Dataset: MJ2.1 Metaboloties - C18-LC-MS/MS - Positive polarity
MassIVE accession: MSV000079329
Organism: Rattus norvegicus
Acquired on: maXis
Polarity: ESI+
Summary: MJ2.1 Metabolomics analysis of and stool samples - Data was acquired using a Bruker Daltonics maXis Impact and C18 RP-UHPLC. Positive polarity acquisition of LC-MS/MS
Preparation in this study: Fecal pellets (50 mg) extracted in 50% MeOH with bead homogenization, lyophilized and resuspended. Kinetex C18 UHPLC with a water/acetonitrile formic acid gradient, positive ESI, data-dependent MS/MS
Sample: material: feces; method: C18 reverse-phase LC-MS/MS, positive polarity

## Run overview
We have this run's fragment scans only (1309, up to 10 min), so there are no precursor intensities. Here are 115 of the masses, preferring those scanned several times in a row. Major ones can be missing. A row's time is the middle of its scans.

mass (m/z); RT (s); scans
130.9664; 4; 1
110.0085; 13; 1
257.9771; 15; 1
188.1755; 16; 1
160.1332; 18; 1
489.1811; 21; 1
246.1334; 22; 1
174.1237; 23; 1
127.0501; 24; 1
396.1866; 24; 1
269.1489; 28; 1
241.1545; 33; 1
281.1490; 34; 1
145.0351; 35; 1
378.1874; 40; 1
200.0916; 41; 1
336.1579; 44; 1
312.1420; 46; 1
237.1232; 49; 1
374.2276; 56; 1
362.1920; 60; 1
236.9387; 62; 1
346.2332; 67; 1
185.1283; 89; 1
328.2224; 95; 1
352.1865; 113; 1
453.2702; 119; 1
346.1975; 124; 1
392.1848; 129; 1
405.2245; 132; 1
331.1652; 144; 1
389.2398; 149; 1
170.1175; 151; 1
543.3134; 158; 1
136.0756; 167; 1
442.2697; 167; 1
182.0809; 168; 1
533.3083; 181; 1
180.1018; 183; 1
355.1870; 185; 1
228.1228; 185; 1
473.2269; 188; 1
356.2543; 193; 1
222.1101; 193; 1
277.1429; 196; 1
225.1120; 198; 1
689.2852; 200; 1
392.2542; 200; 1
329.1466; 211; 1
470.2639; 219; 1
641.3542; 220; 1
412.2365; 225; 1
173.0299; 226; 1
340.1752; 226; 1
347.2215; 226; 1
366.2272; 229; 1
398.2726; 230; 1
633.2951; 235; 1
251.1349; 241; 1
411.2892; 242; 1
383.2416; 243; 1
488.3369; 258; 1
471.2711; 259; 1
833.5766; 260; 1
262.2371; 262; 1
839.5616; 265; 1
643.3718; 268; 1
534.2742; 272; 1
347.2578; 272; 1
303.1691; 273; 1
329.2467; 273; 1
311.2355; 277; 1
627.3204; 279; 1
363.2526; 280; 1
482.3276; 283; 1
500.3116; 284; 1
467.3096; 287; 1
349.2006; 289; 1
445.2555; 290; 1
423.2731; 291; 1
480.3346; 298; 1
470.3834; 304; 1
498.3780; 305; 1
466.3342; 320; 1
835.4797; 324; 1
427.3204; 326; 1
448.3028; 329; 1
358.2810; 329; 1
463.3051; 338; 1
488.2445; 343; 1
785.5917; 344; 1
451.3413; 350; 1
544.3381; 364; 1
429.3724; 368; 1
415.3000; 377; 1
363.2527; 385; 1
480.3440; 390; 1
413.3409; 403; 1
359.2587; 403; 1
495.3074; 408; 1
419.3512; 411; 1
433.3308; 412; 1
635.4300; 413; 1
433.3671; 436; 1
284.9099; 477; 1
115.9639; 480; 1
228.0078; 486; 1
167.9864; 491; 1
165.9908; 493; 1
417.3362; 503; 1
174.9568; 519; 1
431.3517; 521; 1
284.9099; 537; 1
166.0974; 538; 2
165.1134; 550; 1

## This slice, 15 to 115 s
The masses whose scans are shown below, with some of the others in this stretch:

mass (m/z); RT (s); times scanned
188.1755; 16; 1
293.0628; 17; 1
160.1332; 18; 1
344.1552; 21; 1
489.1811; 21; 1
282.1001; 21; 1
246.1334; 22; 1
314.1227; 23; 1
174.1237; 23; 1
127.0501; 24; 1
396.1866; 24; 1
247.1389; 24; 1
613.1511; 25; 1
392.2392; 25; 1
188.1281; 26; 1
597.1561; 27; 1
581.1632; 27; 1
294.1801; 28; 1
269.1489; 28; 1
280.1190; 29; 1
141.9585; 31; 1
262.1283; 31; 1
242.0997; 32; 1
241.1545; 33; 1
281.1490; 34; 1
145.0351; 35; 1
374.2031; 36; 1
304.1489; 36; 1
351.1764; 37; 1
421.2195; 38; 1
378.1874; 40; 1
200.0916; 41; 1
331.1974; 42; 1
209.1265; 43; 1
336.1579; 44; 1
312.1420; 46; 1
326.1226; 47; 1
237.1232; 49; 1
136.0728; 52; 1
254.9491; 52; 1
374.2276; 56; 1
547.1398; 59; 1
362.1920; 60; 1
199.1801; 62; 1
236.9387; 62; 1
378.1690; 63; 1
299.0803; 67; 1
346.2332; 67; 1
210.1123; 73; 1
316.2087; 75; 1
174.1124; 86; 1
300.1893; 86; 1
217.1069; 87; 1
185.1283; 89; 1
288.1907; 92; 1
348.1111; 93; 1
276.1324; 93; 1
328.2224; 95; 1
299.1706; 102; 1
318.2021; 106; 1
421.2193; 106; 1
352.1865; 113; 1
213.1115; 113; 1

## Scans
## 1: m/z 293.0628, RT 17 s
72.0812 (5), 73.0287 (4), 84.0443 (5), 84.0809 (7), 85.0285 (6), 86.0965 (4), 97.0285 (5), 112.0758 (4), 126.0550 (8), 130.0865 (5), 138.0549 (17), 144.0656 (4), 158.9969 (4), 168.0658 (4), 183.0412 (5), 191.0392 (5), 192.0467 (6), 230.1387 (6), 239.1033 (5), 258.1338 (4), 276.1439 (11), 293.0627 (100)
By mass alone: 144.0656 C6H10NO3+, 138.0549 C7H8NO2+, 126.0550 C6H8NO2+, 112.0758 C6H10NO+, 97.0285 C5H5O2+, 86.0965 C5H12N+, 85.0285 C4H5O2+, 84.0809 C5H10N+, 84.0443 C4H6NO+, 73.0287 C3H5O2+, 72.0812 C4H10N+. Often a marker: 86.0965 (leucine or isoleucine immonium), 84.0809 (lysine or pipecolate immonium), 84.0443 (glutamate or glutamine fragment); isomers are possible.

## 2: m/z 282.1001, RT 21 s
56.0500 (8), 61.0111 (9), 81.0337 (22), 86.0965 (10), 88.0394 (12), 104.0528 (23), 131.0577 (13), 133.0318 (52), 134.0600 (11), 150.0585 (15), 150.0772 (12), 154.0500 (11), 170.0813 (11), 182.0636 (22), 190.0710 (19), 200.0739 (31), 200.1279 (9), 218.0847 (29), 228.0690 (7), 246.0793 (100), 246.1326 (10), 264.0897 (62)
C10H20NO6S+; most likely C10H19NO6S as [M+H]+. No structure assigned.
Chance of each structure for C10H19NO6S [M+H]+: CSCCC(NCC(=O)C(O)C(O)CO)C(=O)O: 12%; not listed: 88%
Peak formulas, by exact mass: 264.0897 = C10H18NO5S+; 246.0793 = C10H16NO4S+; 228.0690 = C10H14NO3S+; 218.0847 = C9H16NO3S+; 200.1279 = C10H18NO3+; 200.0739 = C9H14NO2S+; 190.0710 = C7H12NO5+; 182.0636 = C9H12NOS+; 170.0813 = C8H12NO3+; 154.0500 = C7H8NO3+; 150.0585 = C5H12NO2S+; 134.0600 = C8H8NO+; 133.0318 = C5H9O2S+; 104.0528 = C4H10NS+; 88.0394 = C3H6NO2+; 86.0965 = C5H12N+; 81.0337 = C5H5O+; 61.0111 = C2H5S+; 56.0500 = C3H6N+

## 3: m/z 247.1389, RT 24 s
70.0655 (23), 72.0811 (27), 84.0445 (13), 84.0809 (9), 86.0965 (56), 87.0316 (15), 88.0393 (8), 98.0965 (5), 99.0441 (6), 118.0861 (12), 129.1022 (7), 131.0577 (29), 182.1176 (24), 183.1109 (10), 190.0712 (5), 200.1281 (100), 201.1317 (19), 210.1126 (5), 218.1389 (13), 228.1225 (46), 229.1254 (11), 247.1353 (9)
By mass alone: 129.1022 C6H13N2O+, 118.0861 C5H12NO2+, 88.0393 C3H6NO2+, 86.0965 C5H12N+, 84.0809 C5H10N+, 84.0445 C4H6NO+, 72.0811 C4H10N+, 70.0655 C4H8N+. Often a marker: 86.0965 (leucine or isoleucine immonium), 70.0655 (proline immonium); isomers are possible.

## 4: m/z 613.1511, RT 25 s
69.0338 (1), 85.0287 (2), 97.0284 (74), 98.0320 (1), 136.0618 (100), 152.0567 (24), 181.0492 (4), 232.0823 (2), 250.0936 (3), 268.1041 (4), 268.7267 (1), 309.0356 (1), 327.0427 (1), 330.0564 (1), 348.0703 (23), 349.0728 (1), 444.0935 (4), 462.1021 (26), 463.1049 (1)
C20H26N10O11P+; most likely C20H25N10O11P as [M+H]+. No structure assigned. Class: Purine nucleotides.
Chance of each structure for C20H25N10O11P [M+H]+: Nc1nc2c(ncn2C2OC(CO)C(OP(=O)(O)OCC3OC(n4cnc5c(N)ncnc54)C(O)C3O)C2O)c(=O)[nH]1: 14%; Nc1nc2c(ncn2C2OC(CO)C(O)C2OP(=O)(O)OCC2OC(n3cnc4c(N)ncnc43)C(O)C2O)c(=O)[nH]1: 10%; Nc1nc2c(ncn2C2OC(COP(=O)(O)OC3C(CO)OC(n4cnc5c(N)ncnc54)C3O)C(O)C2O)c(=O)[nH]1: 8%; not listed: 68%
Peak formulas, by exact mass: 152.0567 = C5H6N5O+; 136.0618 = C5H6N5+; 97.0284 = C5H5O2+

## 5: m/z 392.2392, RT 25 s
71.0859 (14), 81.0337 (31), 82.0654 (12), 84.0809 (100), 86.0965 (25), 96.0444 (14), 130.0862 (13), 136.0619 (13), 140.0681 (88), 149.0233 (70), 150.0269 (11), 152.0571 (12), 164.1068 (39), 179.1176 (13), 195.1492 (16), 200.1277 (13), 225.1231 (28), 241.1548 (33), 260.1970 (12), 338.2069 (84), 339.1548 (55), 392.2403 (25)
Precursor loses 3 H2O to 338.2069, C5H8O4 to 260.1970. By mass alone: 96.0444 C5H6NO+, 86.0965 C5H12N+, 84.0809 C5H10N+, 82.0654 C5H8N+, 81.0337 C5H5O+, 71.0859 C5H11+. Often a marker: 86.0965 (leucine or isoleucine immonium), 84.0809 (lysine or pipecolate immonium); isomers are possible.

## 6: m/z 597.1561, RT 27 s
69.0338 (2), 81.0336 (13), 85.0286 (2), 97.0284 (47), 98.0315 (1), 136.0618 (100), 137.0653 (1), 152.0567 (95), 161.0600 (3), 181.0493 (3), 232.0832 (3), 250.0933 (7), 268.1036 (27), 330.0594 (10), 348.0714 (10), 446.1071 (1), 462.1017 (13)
Tentatively Nc1ncnc2c1ncn2C1OC(COP(=O)(O)OC2C(CO)OC(n3cnc4c(N)ncnc43)C2O)C(O)C1O or a related isomer (C20H25N10O10P, [M+H]+). Class: Purine nucleotides.
Chance of each structure for C20H25N10O10P [M+H]+: Nc1ncnc2c1ncn2C1OC(COP(=O)(O)OC2C(CO)OC(n3cnc4c(N)ncnc43)C2O)C(O)C1O: 32%; Nc1ncnc2c1ncn2C1OC(COP(=O)(O)OC2C(O)C(CO)OC2n2cnc3c(N)ncnc32)C(O)C1O: 10%; Nc1ncnc2c1ncn2C1OC(COP(=O)(O)OCC2OC(n3cnc4c(N)ncnc43)C(O)C2O)C(O)C1O: 4%; COC1OC(n2cnc3c(N)ncnc32)C(O)C1OP(=O)(O)OCC1OC(n2cnc3c(N)ncnc32)C(O)C1O: 4%; not listed: 50%
Peak formulas, by exact mass: 152.0567 = C5H6N5O+; 136.0618 = C5H6N5+; 97.0284 = C5H5O2+; 81.0336 = C5H5O+

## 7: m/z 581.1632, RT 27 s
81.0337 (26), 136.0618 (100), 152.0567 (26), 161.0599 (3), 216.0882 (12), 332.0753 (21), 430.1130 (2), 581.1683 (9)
C20H26N10O9P+; most likely C20H25N10O9P as [M+H]+. No structure assigned. Class: Purine nucleotides.
Chance of each structure for C20H25N10O9P [M+H]+: Nc1nc2c(ncn2C2CC(O)C(COP(=O)(O)OC3CC(n4cnc5c(N)ncnc54)OC3CO)O2)c(=O)[nH]1: 25%; Nc1nc2c(ncn2C2CC(O)C(COP(=O)(O)OCC3OC(n4cnc5c(N)ncnc54)CC3O)O2)c(=O)[nH]1: 20%; Nc1nc2c(ncn2C2CC(OP(=O)(O)OCC3OC(n4cnc5c(N)ncnc54)CC3O)C(CO)O2)c(=O)[nH]1: 6%; Nc1nc2c(ncn2C2OC(CO)CC2OP(=O)(O)OCC2OC(n3cnc4c(N)ncnc43)CC2O)c(=O)[nH]1: 4%; not listed: 45%
Peak formulas, by exact mass: 581.1683 = C20H26N10O9P+ precursor; 216.0882 = C10H10N5O+; 152.0567 = C5H6N5O+; 136.0618 = C5H6N5+; 81.0337 = C5H5O+

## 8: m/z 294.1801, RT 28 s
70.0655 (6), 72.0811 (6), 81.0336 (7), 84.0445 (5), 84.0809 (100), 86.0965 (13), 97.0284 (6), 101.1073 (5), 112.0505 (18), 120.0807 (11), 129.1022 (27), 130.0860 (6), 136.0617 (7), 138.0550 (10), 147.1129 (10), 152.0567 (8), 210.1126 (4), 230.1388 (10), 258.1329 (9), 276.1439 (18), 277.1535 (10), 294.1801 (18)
Tentatively Lysylphenylalanine, NCCCCC(N)C(=O)NC(Cc1ccccc1)C(=O)O or a related isomer (C15H23N3O3, [M+H]+). Class: Carboxylic acids and derivatives.
Peak formulas, by exact mass: 294.1801 = C15H24N3O3+ precursor; 277.1535 = C15H21N2O3+; 210.1126 = C11H16NO3+; 147.1129 = C6H15N2O2+; 138.0550 = C7H8NO2+; 130.0860 = C6H12NO2+; 129.1022 = C6H13N2O+; 120.0807 = C8H10N+; 112.0505 = C4H6N3O+; 101.1073 = C5H13N2+; 97.0284 = C5H5O2+; 86.0965 = C5H12N+; 84.0809 = C5H10N+; 84.0445 = C4H6NO+; 81.0336 = C5H5O+; 72.0811 = C4H10N+; 70.0655 = C4H8N+

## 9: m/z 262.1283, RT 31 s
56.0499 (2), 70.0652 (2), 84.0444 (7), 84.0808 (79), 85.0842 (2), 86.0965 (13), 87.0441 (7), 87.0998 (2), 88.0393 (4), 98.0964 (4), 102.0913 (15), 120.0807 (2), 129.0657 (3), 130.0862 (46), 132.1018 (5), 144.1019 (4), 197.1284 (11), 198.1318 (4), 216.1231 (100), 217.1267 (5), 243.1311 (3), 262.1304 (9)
C11H20NO6+; most likely C11H19NO6 as [M+H]+. No structure assigned. Class: Carboxylic acids and derivatives. This scan alone may not settle the call.
Peak formulas, by exact mass: 262.1304 = C11H20NO6+ precursor; 216.1231 = C10H18NO4+; 144.1019 = C7H14NO2+; 132.1018 = C6H14NO2+; 130.0862 = C6H12NO2+; 102.0913 = C5H12NO+; 98.0964 = C6H12N+; 87.0441 = C4H7O2+; 86.0965 = C5H12N+; 84.0808 = C5H10N+; 84.0444 = C4H6NO+

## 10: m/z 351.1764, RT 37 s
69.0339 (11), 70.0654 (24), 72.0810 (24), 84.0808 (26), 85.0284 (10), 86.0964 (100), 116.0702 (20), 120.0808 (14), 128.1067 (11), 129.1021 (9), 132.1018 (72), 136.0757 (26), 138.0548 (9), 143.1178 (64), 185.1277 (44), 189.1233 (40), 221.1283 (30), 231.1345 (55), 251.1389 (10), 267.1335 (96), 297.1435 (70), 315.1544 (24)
C14H27N2O8+; most likely C14H26N2O8 as [M+H]+. No structure assigned. Class: Carboxylic acids and derivatives.
Peak formulas, by exact mass: 315.1544 = C14H23N2O6+; 297.1435 = C14H21N2O5+; 267.1335 = C13H19N2O4+; 251.1389 = C13H19N2O3+; 231.1345 = C10H19N2O4+; 221.1283 = C12H17N2O2+; 189.1233 = C8H17N2O3+; 185.1277 = C9H17N2O2+; 143.1178 = C7H15N2O+; 138.0548 = C7H8NO2+; 136.0757 = C8H10NO+; 132.1018 = C6H14NO2+; 129.1021 = C6H13N2O+; 128.1067 = C7H14NO+; 120.0808 = C8H10N+; 116.0702 = C5H10NO2+; 86.0964 = C5H12N+; 85.0284 = C4H5O2+; 84.0808 = C5H10N+; 72.0810 = C4H10N+; 70.0654 = C4H8N+; 69.0339 = C4H5O+

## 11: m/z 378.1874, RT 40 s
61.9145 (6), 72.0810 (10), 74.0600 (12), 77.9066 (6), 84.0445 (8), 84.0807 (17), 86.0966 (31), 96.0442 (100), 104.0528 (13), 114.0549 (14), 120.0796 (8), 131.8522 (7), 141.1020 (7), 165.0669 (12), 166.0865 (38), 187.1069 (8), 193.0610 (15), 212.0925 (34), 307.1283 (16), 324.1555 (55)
Precursor loses 3 H2O to 324.1555. By mass alone: 114.0549 C5H8NO2+, 86.0966 C5H12N+, 84.0807 C5H10N+, 84.0445 C4H6NO+, 74.0600 C3H8NO+, 72.0810 C4H10N+. Often a marker: 86.0966 (leucine or isoleucine immonium), 84.0807 (lysine or pipecolate immonium); isomers are possible. Tentative formulas, best first: C15H28N3O8+ 0.09.

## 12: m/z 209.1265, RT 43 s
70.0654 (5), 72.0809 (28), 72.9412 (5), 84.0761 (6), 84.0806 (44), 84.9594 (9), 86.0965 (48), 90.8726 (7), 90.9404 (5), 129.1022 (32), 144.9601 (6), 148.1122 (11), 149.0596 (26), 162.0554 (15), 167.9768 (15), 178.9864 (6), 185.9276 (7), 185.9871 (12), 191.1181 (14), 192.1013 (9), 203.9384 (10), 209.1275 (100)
Tentative composition C9H18N2NaO2+. This ion alone may not settle the call.

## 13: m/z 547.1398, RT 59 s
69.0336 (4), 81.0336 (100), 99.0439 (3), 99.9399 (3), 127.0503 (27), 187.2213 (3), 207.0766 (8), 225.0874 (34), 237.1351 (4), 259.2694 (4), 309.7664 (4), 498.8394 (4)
[M+H]+ of C20H27N4O12P; best candidate, uncertain: Cc1cn(C2CC(O)C(COP(=O)(O)OC3CC(n4cc(C)c(=O)[nH]c4=O)OC3CO)O2)c(=O)[nH]c1=O.
Peak formulas, by exact mass: 225.0874 = C10H13N2O4+; 207.0766 = C10H11N2O3+; 127.0503 = C5H7N2O2+; 81.0336 = C5H5O+; 69.0336 = C4H5O+

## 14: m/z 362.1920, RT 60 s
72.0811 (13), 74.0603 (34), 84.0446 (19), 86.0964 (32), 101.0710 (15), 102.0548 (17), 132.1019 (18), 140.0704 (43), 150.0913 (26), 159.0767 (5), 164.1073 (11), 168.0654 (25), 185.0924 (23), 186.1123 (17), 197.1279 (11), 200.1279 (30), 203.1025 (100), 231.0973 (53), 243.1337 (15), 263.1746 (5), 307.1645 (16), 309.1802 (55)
C15H28N3O7+; most likely C15H27N3O7 as [M+H]+. No structure assigned. Class: Polypeptides.
Chance of each structure for C15H27N3O7 [M+H]+: Thr-Glu-Leu, CC(C)CC(NC(=O)C(CCC(=O)O)NC(=O)C(N)C(C)O)C(=O)O: 25%; Thr-Glu-Ile, CCC(C)C(NC(=O)C(CCC(=O)O)NC(=O)C(N)C(C)O)C(=O)O: 9%; not listed: 66%
Peak formulas, by exact mass: 243.1337 = C11H19N2O4+; 231.0973 = C9H15N2O5+; 203.1025 = C8H15N2O4+; 200.1279 = C10H18NO3+; 197.1279 = C10H17N2O2+; 186.1123 = C9H16NO3+; 185.0924 = C8H13N2O3+; 168.0654 = C8H10NO3+; 164.1073 = C10H14NO+; 159.0767 = C6H11N2O3+; 150.0913 = C9H12NO+; 140.0704 = C7H10NO2+; 132.1019 = C6H14NO2+; 102.0548 = C4H8NO2+; 101.0710 = C4H9N2O+; 86.0964 = C5H12N+; 84.0446 = C4H6NO+; 74.0603 = C3H8NO+; 72.0811 = C4H10N+

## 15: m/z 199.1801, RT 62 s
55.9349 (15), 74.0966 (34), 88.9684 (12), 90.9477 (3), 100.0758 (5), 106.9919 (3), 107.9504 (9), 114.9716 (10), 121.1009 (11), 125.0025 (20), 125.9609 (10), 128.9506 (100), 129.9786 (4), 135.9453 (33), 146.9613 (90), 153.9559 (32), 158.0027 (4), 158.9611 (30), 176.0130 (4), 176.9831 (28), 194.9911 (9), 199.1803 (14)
C11H23N2O+; most likely C11H22N2O as [M+H]+. No structure assigned. Some main peaks are unassigned, so the spectrum may be mixed.

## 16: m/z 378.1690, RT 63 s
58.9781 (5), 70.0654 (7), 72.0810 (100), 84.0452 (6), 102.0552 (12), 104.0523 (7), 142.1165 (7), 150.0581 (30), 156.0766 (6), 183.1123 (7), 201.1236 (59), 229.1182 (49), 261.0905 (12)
Tentatively Val-Glu-Met, CSCCC(NC(=O)C(CCC(=O)O)NC(=O)C(N)C(C)C)C(=O)O or a related isomer (C15H27N3O6S, [M+H]+).
Peak formulas, by exact mass: 261.0905 = C10H17N2O4S+; 229.1182 = C10H17N2O4+; 201.1236 = C9H17N2O3+; 183.1123 = C9H15N2O2+; 156.0766 = C6H10N3O2+; 150.0581 = C5H12NO2S+; 104.0523 = C4H10NS+; 102.0552 = C4H8NO2+; 84.0452 = C4H6NO+; 72.0810 = C4H10N+; 70.0654 = C4H8N+

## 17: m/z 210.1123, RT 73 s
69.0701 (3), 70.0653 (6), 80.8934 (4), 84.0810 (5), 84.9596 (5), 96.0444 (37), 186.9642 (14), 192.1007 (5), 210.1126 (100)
Tentative composition C11H16NO3+.
Peak formulas, by exact mass: 210.1126 = C11H16NO3+ precursor; 96.0444 = C5H6NO+; 84.0810 = C5H10N+; 70.0653 = C4H8N+; 69.0701 = C5H9+

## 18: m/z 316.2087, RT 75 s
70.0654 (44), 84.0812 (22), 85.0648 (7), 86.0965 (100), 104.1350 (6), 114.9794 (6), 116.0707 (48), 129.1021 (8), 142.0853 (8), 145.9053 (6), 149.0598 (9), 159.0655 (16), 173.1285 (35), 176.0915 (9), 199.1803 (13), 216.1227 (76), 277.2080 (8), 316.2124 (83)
By mass alone: 116.0707 C5H10NO2+, 86.0965 C5H12N+, 85.0648 C5H9O+, 84.0812 C5H10N+, 70.0654 C4H8N+. Often a marker: 86.0965 (leucine or isoleucine immonium), 84.0812 (lysine or pipecolate immonium), 70.0654 (proline immonium); isomers are possible.

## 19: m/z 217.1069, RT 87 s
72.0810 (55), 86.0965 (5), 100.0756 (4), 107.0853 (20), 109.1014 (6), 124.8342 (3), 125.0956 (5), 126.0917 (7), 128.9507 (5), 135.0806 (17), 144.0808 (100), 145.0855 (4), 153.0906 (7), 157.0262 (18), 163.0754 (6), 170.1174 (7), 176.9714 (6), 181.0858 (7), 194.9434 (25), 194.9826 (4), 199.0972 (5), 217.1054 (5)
Tentative composition C10H17O5+. This ion alone may not settle the call. Some main peaks are unassigned, so the spectrum may be mixed.

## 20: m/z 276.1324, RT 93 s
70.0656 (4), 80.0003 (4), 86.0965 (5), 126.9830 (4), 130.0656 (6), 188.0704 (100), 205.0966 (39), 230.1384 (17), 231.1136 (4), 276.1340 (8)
[M+H]+ of C14H17N3O3; probably Alanyl-tryptophan, CC(N)C(=O)NC(Cc1c[nH]c2ccccc12)C(=O)O or a near isomer. Class: Carboxylic acids and derivatives.
Peak formulas, by exact mass: 276.1340 = C14H18N3O3+ precursor; 231.1136 = C13H15N2O2+; 205.0966 = C11H13N2O2+; 188.0704 = C11H10NO2+; 130.0656 = C9H8N+; 86.0965 = C5H12N+

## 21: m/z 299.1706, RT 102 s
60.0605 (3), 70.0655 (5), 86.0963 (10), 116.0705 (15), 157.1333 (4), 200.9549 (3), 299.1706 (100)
Tentative formulas, best first: C13H23N4O4+ 0.54. The first would be C13H22N4O4 as [M+H]+. Under C13H23N4O4+: fragments: 157.1333 C8H17N2O+, 116.0705 C5H10NO2+, 86.0963 C5H12N+, 70.0655 C4H8N+.

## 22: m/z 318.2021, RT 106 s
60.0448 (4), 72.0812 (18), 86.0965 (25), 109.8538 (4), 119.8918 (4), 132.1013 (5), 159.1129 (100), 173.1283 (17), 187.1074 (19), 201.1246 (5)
C14H28N3O5+; most likely C14H27N3O5 as [M+H]+. No structure assigned. Class: Carboxylic acids and derivatives.
Chance of each structure for C14H27N3O5 [M+H]+: Ser-Val-Ile, CCC(C)C(NC(=O)C(NC(=O)C(N)CO)C(C)C)C(=O)O: 20%; Ser-Val-Leu, CC(C)CC(NC(=O)C(NC(=O)C(N)CO)C(C)C)C(=O)O: 15%; Ser-Leu-Val, CC(C)CC(NC(=O)C(N)CO)C(=O)NC(C(=O)O)C(C)C: 7%; not listed: 58%
Peak formulas, by exact mass: 187.1074 = C8H15N2O3+; 173.1283 = C8H17N2O2+; 159.1129 = C7H15N2O2+; 132.1013 = C6H14NO2+; 86.0965 = C5H12N+; 72.0812 = C4H10N+; 60.0448 = C2H6NO+

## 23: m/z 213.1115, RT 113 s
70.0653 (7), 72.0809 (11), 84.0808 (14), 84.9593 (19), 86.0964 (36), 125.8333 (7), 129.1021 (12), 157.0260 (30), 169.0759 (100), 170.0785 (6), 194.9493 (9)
By mass alone: 84.0808 C5H10N+, 72.0809 C4H10N+, 70.0653 C4H8N+.

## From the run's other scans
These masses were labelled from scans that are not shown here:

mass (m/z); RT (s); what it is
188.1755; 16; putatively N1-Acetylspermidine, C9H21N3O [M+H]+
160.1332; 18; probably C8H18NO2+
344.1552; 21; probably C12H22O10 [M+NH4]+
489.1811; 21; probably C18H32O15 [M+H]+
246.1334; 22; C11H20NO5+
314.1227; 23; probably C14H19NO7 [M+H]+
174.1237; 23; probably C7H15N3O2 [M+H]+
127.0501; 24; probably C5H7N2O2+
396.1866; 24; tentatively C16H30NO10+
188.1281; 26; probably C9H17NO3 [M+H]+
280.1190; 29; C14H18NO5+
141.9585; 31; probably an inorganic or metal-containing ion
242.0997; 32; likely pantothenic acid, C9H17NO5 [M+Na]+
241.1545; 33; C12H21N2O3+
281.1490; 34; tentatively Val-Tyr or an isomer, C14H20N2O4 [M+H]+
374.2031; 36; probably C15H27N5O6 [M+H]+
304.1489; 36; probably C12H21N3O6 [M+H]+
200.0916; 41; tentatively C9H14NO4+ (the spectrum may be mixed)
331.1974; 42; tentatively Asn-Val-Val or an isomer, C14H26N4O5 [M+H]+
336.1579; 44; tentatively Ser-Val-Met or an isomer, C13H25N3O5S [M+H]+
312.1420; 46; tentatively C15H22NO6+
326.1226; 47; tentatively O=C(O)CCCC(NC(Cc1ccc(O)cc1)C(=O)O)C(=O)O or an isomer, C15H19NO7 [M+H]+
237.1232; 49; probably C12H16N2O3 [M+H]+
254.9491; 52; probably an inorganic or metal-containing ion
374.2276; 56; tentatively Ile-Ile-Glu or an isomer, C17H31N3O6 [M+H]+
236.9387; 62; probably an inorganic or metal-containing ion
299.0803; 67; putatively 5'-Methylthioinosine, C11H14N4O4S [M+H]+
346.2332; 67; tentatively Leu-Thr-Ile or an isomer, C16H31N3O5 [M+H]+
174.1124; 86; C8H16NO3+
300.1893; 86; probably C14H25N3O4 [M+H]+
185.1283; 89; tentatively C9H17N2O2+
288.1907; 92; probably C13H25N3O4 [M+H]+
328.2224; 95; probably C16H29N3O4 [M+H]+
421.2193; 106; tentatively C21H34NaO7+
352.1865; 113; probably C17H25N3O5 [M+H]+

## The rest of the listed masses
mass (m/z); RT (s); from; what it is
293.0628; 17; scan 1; not assigned
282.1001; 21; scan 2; probably C10H19NO6S [M+H]+
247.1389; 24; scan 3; not assigned
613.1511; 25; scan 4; probably C20H25N10O11P [M+H]+
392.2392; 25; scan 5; not assigned
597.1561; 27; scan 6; tentatively Nc1ncnc2c1ncn2C1OC(COP(=O)(O)OC2C(CO)OC(n3cnc4c(N)ncnc43)C2O)C(O)C1O or an isomer, C20H25N10O10P [M+H]+
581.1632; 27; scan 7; probably C20H25N10O9P [M+H]+
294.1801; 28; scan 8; tentatively Lysylphenylalanine or an isomer, C15H23N3O3 [M+H]+
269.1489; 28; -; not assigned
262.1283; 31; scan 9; probably C11H19NO6 [M+H]+
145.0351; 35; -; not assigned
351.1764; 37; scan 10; probably C14H26N2O8 [M+H]+
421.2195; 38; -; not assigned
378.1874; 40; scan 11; not assigned
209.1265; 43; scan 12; tentatively C9H18N2NaO2+
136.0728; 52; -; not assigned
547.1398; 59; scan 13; tentatively Cc1cn(C2CC(O)C(COP(=O)(O)OC3CC(n4cc(C)c(=O)[nH]c4=O)OC3CO)O2)c(=O)[nH]c1=O, C20H27N4O12P [M+H]+
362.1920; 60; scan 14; probably C15H27N3O7 [M+H]+
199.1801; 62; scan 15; probably C11H22N2O [M+H]+ (the spectrum may be mixed)
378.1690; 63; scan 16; tentatively Val-Glu-Met or an isomer, C15H27N3O6S [M+H]+
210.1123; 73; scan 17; tentatively C11H16NO3+
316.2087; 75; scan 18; not assigned
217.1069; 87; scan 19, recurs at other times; tentatively C10H17O5+ (the spectrum may be mixed) (perhaps background, or a peak's tail)
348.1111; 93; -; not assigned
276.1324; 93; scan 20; likely Alanyl-tryptophan or an isomer, C14H17N3O3 [M+H]+
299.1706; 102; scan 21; not assigned
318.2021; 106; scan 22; probably C14H27N3O5 [M+H]+
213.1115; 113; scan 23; not assigned